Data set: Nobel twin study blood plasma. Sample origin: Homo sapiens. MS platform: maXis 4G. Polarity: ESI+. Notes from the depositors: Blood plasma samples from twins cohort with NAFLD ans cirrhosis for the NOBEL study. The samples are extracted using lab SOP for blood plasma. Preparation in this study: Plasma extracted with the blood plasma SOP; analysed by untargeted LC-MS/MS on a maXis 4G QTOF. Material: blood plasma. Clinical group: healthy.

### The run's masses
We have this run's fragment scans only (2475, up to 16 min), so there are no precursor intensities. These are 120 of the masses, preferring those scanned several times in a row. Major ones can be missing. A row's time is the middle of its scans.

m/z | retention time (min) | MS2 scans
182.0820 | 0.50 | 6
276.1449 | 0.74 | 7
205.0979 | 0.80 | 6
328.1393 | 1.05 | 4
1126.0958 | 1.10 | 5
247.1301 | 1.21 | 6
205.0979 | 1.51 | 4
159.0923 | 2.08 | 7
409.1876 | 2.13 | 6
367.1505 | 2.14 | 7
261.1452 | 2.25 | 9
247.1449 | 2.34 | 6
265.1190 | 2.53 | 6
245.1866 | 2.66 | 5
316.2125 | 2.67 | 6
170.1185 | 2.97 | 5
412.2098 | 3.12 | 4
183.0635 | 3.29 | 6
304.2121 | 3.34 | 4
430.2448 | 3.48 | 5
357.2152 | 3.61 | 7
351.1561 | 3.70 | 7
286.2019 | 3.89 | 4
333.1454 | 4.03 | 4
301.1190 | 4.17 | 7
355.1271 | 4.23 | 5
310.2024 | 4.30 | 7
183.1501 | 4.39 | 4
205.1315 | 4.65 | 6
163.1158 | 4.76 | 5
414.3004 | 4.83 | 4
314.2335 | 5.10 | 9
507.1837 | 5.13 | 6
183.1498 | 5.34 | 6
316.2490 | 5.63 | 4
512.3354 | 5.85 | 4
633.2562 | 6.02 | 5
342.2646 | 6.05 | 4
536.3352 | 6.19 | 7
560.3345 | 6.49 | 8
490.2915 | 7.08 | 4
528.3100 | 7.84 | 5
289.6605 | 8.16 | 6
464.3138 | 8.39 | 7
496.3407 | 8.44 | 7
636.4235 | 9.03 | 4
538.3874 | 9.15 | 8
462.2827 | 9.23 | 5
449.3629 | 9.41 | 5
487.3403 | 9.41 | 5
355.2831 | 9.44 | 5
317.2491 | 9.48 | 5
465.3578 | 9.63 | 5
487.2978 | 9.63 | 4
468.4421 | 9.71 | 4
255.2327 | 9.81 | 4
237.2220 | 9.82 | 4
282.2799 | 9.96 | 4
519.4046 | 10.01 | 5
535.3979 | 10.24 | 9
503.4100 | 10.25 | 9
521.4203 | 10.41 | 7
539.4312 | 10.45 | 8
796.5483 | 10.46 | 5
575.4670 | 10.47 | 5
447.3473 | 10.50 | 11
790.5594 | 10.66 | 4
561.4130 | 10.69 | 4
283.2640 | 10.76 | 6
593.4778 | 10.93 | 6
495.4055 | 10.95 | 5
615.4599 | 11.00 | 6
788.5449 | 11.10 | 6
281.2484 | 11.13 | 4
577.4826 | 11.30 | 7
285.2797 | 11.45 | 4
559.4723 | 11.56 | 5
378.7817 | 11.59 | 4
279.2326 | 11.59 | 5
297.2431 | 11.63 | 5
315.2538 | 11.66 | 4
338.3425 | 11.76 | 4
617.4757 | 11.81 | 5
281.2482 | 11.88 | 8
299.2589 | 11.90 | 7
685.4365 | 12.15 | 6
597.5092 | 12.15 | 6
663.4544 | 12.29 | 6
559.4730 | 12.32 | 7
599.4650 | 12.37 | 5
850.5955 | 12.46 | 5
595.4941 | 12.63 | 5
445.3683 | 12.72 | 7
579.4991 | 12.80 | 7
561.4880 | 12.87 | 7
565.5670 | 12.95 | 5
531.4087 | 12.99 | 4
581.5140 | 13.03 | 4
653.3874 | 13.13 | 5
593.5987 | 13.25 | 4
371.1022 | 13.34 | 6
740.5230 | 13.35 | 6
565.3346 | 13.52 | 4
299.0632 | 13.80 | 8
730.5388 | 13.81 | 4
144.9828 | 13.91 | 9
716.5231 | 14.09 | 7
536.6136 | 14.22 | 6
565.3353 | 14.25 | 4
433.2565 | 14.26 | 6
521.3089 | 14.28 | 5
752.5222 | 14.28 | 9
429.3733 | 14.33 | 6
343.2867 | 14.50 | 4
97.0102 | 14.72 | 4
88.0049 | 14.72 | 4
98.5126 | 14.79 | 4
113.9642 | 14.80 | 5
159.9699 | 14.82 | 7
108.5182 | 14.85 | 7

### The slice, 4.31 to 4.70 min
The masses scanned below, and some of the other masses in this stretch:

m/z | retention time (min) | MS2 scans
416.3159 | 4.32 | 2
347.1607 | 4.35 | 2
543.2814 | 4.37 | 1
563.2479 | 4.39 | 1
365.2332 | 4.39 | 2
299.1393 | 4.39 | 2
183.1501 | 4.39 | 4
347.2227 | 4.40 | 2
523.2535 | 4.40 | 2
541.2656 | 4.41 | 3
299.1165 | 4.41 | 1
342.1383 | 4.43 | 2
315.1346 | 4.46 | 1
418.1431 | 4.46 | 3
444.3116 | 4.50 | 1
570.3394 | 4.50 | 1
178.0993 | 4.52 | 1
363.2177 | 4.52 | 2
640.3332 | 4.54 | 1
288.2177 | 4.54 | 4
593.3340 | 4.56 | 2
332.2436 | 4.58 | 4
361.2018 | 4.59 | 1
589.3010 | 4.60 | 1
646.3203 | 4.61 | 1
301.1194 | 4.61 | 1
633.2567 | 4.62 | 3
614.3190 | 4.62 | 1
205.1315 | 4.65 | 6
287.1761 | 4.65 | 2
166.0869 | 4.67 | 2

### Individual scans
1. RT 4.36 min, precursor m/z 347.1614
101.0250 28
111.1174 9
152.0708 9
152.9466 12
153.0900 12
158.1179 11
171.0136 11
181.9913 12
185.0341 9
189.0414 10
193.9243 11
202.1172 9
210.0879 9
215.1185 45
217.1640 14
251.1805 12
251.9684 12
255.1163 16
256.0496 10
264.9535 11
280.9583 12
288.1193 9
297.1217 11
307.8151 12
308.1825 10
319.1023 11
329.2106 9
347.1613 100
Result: Losses from the precursor: C5H8O4 to 215.1185. Best ion formula, uncertain: C18H23N2O5+. A better scan would help confirm this.

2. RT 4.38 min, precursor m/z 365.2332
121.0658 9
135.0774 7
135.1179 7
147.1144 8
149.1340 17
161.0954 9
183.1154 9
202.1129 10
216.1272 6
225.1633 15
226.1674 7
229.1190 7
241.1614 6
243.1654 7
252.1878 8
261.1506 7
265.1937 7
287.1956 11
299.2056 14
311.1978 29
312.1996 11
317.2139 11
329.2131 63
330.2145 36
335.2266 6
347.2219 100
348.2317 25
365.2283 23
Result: Losses from the precursor: 2 H2O to 329.2131. Peaks explained: 347.2219 C21H31O4+, 329.2131 C21H29O3+. Tentatively Tetrahydrocortisone, CC12CCC(O)CC1CCC1C2C(=O)CC2(C)C1CCC2(O)C(=O)CO (C21H32O5, [M+H]+). Estimated probability 0.56.
Chance of each structure for C21H32O5 [M+H]+:
56% Tetrahydrocortisone, CC12CCC(O)CC1CCC1C2C(=O)CC2(C)C1CCC2(O)C(=O)CO
7% 18-Hydroxy-11-dehydrotetrahydrocorticosterone, CC12CCC(O)CC1CCC1C2C(=O)CC2(CO)C(C(=O)CO)CCC12
5% Tetrahydroaldosterone, CC12CCC(O)CC1CCC1C2C2CC3(C(O)O2)C(C(=O)CO)CCC13
32% something else

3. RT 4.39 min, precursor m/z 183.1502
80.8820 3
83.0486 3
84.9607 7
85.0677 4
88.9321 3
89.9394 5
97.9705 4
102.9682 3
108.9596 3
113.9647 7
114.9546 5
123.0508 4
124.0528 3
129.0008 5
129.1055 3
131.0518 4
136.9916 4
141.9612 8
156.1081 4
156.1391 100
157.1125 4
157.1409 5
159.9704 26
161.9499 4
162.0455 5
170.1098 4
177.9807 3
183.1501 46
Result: Losses from the precursor: HCN to 156.1391. Likely formula C10H18N2O ([M+H]+, ion C10H19N2O+). A better scan would help confirm this. Estimated probability 0.86.

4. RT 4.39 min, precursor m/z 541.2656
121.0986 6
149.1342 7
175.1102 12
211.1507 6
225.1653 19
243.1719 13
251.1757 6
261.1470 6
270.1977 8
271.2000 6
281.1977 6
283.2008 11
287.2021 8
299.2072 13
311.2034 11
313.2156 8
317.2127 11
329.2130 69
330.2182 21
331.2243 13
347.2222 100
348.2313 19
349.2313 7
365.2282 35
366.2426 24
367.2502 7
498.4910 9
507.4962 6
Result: Fragments: 347.2222 C21H31O4+, 329.2130 C21H29O3+, 317.2127 C20H29O3+, 225.1653 C17H21+. Likely formula C27H40O11 ([M+H]+, ion C27H41O11+). Estimated probability 0.92.
Chance of each structure for C27H40O11 [M+H]+:
34% CC12CCC(OC3OC(C(=O)O)C(O)C(O)C3O)CC1CCC1C2C(=O)CC2(C)C1CCC2(O)C(=O)CO
25% CC12CCC(O)CC1CCC1C2C(=O)CC2(C)C1CCC2(O)C(=O)COC1OC(C(=O)O)C(O)C(O)C1O
41% something else

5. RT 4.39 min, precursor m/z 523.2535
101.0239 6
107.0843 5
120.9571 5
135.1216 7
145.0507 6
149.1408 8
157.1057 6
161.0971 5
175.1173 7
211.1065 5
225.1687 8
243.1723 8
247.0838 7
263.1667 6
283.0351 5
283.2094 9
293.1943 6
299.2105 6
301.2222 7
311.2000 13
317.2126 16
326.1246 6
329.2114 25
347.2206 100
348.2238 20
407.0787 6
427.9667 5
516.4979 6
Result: Losses from the precursor: C6H8O6 to 347.2206. Best ion formula, uncertain: C27H39O10+. A better scan would help confirm this.

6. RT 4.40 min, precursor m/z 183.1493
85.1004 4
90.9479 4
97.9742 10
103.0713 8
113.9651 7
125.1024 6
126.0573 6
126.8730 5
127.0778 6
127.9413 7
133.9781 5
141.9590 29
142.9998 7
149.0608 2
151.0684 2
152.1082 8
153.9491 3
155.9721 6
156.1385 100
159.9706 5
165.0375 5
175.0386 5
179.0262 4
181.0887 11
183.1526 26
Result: Losses from the precursor: HCN to 156.1385. Best ion formula, uncertain: C10H19N2O+. Estimated probability 0.55.

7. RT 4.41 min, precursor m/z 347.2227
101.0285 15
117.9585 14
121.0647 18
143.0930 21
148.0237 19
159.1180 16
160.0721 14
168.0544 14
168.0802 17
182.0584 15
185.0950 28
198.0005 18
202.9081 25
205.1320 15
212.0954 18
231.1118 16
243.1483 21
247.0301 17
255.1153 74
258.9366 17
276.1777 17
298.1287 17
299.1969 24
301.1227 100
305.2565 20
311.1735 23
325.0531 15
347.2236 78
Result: Fragments: 159.1180 C12H15+, 121.0647 C8H9O+. Best ion formula, uncertain: C21H31O4+. Some main peaks are unassigned, so the spectrum may be mixed.

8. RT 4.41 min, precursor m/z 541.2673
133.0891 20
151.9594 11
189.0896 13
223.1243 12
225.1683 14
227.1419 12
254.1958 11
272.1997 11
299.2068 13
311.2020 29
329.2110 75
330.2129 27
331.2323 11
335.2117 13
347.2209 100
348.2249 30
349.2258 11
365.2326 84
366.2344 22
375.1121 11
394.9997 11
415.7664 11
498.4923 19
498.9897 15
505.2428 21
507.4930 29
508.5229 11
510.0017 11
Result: Best ion formula, uncertain: C27H41O11+. A better scan would help confirm this.

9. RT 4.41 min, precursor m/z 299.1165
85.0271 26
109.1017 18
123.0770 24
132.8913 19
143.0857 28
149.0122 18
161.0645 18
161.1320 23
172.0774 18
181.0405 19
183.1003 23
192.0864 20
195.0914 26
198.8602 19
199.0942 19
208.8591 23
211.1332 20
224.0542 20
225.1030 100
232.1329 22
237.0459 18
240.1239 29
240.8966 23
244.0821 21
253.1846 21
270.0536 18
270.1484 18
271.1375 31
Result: Fragments with one fitting formula: 143.0857 C11H11+, 109.1017 C8H13+.

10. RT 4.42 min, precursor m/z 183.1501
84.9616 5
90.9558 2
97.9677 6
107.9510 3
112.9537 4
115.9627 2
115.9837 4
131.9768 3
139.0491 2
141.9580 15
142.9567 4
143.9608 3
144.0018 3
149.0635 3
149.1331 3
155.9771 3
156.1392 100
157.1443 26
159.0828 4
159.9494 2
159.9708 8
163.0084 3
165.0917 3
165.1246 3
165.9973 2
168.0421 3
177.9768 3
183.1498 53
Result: Losses from the precursor: HCN to 156.1392. Likely formula C10H18N2O ([M+H]+, ion C10H19N2O+). A better scan would help confirm this. Estimated probability 0.86.

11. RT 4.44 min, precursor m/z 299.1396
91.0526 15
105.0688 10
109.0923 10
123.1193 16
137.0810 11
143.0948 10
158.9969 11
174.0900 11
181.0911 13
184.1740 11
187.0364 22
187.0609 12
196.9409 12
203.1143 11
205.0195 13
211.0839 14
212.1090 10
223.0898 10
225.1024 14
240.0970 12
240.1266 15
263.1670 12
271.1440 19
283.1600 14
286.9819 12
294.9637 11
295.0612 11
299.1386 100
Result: Best ion formula, uncertain: C17H19N2O3+. A better scan would help confirm this. Some main peaks are unassigned, so the spectrum may be mixed.

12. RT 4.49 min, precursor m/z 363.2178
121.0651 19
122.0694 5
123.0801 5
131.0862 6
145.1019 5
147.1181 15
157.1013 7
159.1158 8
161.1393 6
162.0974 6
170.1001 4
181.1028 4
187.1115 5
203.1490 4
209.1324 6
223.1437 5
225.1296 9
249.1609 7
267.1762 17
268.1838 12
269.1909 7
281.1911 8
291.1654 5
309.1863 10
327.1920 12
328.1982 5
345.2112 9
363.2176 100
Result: Losses from the precursor: 3 H2O to 309.1863. Assigned product ions: 309.1863 C21H25O2+, 281.1911 C20H25O+, 267.1762 C19H23O+, 157.1013 C12H13+, 147.1181 C11H15+, 121.0651 C8H9O+. Ion formula C21H31O5+; adduct and structure open.

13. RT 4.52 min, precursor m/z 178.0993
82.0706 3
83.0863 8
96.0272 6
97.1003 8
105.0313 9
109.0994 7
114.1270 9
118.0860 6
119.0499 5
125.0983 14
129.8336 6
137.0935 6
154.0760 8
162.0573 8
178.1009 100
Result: Best ion formula, uncertain: C8H17ClNO+. The call may need more than this one scan.

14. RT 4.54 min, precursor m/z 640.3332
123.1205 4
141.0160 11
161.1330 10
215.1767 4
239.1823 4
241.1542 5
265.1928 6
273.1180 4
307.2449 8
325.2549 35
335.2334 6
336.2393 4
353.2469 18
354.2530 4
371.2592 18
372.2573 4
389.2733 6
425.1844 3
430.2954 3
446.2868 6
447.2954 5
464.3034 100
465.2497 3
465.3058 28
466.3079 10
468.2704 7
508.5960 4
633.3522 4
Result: Losses from the precursor: C6H8O6 to 464.3034. Fragments: 464.3034 C26H42NO6+, 371.2592 C24H35O3+, 325.2549 C23H33O+, 161.1330 C12H17+. Best ion formula, uncertain: C32H50NO12+. Estimated probability 0.53.

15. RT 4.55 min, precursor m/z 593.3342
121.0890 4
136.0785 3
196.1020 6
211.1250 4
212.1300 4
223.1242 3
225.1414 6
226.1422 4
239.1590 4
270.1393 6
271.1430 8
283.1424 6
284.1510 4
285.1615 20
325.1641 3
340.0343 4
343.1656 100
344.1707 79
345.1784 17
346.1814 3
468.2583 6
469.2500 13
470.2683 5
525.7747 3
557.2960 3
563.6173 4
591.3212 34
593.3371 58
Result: Peaks explained: 469.2500 C30H33N2O3+, 468.2583 C31H34NO3+, 345.1784 C14H25N4O6+, 343.1656 C19H23N2O4+, 285.1615 C17H21N2O2+, 283.1424 C12H19N4O4+. Likely formula C33H44N4O6 ([M+H]+, ion C33H45N4O6+). Estimated probability 0.83. Likely class: Tetrapyrroles and derivatives.
Chance of each structure for C33H44N4O6 [M+H]+:
12% CCC1=C(C)C(=O)NC1CC1=NC(=Cc2[nH]c(CC3NC(=O)C(CC)C3C)c(C)c2CCC(=O)O)C(CCC(=O)O)=C1C (in silico)
4% CCC=C(C)C(Cc1[nH]c(C=C2N=C(CC3NC(=O)C(C)=C3CC)C(C)=C2CCC(=O)O)c(CCC(=O)O)c1C)NC=O
84% something else

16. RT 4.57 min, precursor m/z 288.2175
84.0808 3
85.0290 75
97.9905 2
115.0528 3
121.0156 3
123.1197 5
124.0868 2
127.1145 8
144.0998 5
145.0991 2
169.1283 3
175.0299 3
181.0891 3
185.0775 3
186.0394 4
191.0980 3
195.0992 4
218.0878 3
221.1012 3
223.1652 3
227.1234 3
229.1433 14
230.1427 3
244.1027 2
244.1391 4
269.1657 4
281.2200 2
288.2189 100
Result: Assigned product ions: 229.1433 C12H21O4+, 85.0290 C4H5O2+, 84.0808 C5H10N+. Ion formula C15H30NO4+; adduct and structure open. Estimated probability 1.00.

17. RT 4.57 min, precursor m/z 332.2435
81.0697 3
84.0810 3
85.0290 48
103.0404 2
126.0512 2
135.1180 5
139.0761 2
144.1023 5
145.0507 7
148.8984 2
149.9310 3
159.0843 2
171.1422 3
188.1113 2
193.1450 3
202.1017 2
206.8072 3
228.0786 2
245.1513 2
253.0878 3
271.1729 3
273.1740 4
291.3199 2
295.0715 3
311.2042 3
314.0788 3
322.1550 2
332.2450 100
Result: Assigned product ions: 145.0507 C6H9O4+, 135.1180 C10H15+, 85.0290 C4H5O2+. Lipid: CAR 10:0;O (C17H33NO5, [M+H]+).

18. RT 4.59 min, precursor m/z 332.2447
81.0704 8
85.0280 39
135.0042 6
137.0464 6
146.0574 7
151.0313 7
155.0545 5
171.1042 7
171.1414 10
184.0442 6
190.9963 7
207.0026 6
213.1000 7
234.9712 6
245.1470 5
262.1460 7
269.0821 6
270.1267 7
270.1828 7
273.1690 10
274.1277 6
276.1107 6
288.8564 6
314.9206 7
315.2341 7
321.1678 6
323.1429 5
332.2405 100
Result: Fragments with one fitting formula: 85.0280 C4H5O2+, 81.0704 C6H9+.

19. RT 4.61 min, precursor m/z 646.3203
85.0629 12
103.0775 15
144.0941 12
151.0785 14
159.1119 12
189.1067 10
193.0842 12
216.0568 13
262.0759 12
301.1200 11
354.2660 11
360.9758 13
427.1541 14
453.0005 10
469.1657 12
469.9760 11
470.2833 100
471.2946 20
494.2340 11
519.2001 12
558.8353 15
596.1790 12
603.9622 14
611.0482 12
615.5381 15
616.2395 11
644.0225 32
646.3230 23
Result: Best ion formula, uncertain: C32H49NNaO11+.

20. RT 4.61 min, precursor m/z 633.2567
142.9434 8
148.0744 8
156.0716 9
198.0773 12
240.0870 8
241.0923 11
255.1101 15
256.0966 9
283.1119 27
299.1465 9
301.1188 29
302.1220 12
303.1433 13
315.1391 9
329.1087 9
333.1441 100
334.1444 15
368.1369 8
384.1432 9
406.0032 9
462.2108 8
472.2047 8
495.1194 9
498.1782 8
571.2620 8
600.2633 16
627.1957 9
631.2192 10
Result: Best ion formula, uncertain: C33H37N4O9+. The call may need more than this one scan. Estimated probability 0.62.

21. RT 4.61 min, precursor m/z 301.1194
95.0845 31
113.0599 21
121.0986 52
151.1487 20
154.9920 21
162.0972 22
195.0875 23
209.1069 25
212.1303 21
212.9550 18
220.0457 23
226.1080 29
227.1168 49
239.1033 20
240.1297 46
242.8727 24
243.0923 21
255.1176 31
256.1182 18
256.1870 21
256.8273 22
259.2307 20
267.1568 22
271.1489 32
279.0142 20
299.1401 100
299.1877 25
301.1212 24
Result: Best ion formula, uncertain: C16H17N2O4+. A better scan would help confirm this.

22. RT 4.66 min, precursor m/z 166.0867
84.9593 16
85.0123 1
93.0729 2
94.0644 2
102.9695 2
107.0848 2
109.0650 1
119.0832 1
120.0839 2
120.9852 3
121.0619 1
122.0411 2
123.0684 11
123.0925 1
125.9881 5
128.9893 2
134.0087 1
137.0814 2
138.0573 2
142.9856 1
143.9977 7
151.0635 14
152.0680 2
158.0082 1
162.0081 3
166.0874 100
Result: Likely formula C9H11NO2 ([M+H]+, ion C9H12NO2+).

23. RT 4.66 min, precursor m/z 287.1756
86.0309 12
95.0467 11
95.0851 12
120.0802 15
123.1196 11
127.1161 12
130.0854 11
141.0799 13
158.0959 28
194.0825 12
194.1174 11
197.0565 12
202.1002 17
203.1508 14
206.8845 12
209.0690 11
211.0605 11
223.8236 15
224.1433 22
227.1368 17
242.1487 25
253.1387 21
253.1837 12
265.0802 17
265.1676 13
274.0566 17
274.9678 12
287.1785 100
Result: Peaks explained: 224.1433 C16H18N+, 194.1174 C11H16NO2+, 95.0851 C7H11+. Best ion formula, uncertain: C17H23N2O2+. Some main peaks are unassigned, so the spectrum may be mixed.

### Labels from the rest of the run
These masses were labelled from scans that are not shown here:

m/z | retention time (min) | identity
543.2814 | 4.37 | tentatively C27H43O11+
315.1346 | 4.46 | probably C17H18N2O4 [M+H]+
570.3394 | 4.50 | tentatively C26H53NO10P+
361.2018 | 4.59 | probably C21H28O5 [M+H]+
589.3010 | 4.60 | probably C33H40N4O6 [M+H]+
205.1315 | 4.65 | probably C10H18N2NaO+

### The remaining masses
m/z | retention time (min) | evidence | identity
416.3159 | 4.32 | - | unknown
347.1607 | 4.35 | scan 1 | tentatively C18H23N2O5+
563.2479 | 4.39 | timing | probably [M+Na]+ of the molecule that gives 541.2656 (C27H40O11)
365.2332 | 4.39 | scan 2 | tentatively Tetrahydrocortisone, C21H32O5 [M+H]+
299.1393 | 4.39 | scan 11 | tentatively C17H19N2O3+ (the spectrum may be mixed)
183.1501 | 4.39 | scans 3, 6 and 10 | probably C10H18N2O [M+H]+
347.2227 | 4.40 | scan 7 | tentatively C21H31O4+ (the spectrum may be mixed)
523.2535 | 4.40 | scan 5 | tentatively C27H39O10+
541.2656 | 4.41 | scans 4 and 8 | probably C27H40O11 [M+H]+
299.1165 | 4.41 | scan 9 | unknown
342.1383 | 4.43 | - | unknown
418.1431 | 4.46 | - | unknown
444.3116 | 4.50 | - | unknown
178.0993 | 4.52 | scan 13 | tentatively C8H17ClNO+
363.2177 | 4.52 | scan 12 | probably C21H31O5+
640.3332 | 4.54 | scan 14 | tentatively C32H50NO12+
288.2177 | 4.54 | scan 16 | C15H30NO4+
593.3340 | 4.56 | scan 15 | probably C33H44N4O6 [M+H]+
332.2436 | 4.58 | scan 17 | CAR 10:0;O, C17H33NO5 [M+H]+
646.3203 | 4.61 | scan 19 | tentatively C32H49NNaO11+
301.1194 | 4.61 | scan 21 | tentatively C16H17N2O4+
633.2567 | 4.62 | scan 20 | tentatively C33H37N4O9+
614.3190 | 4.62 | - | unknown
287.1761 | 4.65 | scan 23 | tentatively C17H23N2O2+ (the spectrum may be mixed)
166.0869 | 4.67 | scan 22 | probably C9H11NO2 [M+H]+

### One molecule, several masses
- At 4.41 min, 2 masses probably come from one molecule, C27H40O11: 541.2656 [M+H]+ and 563.2479 [M+Na]+.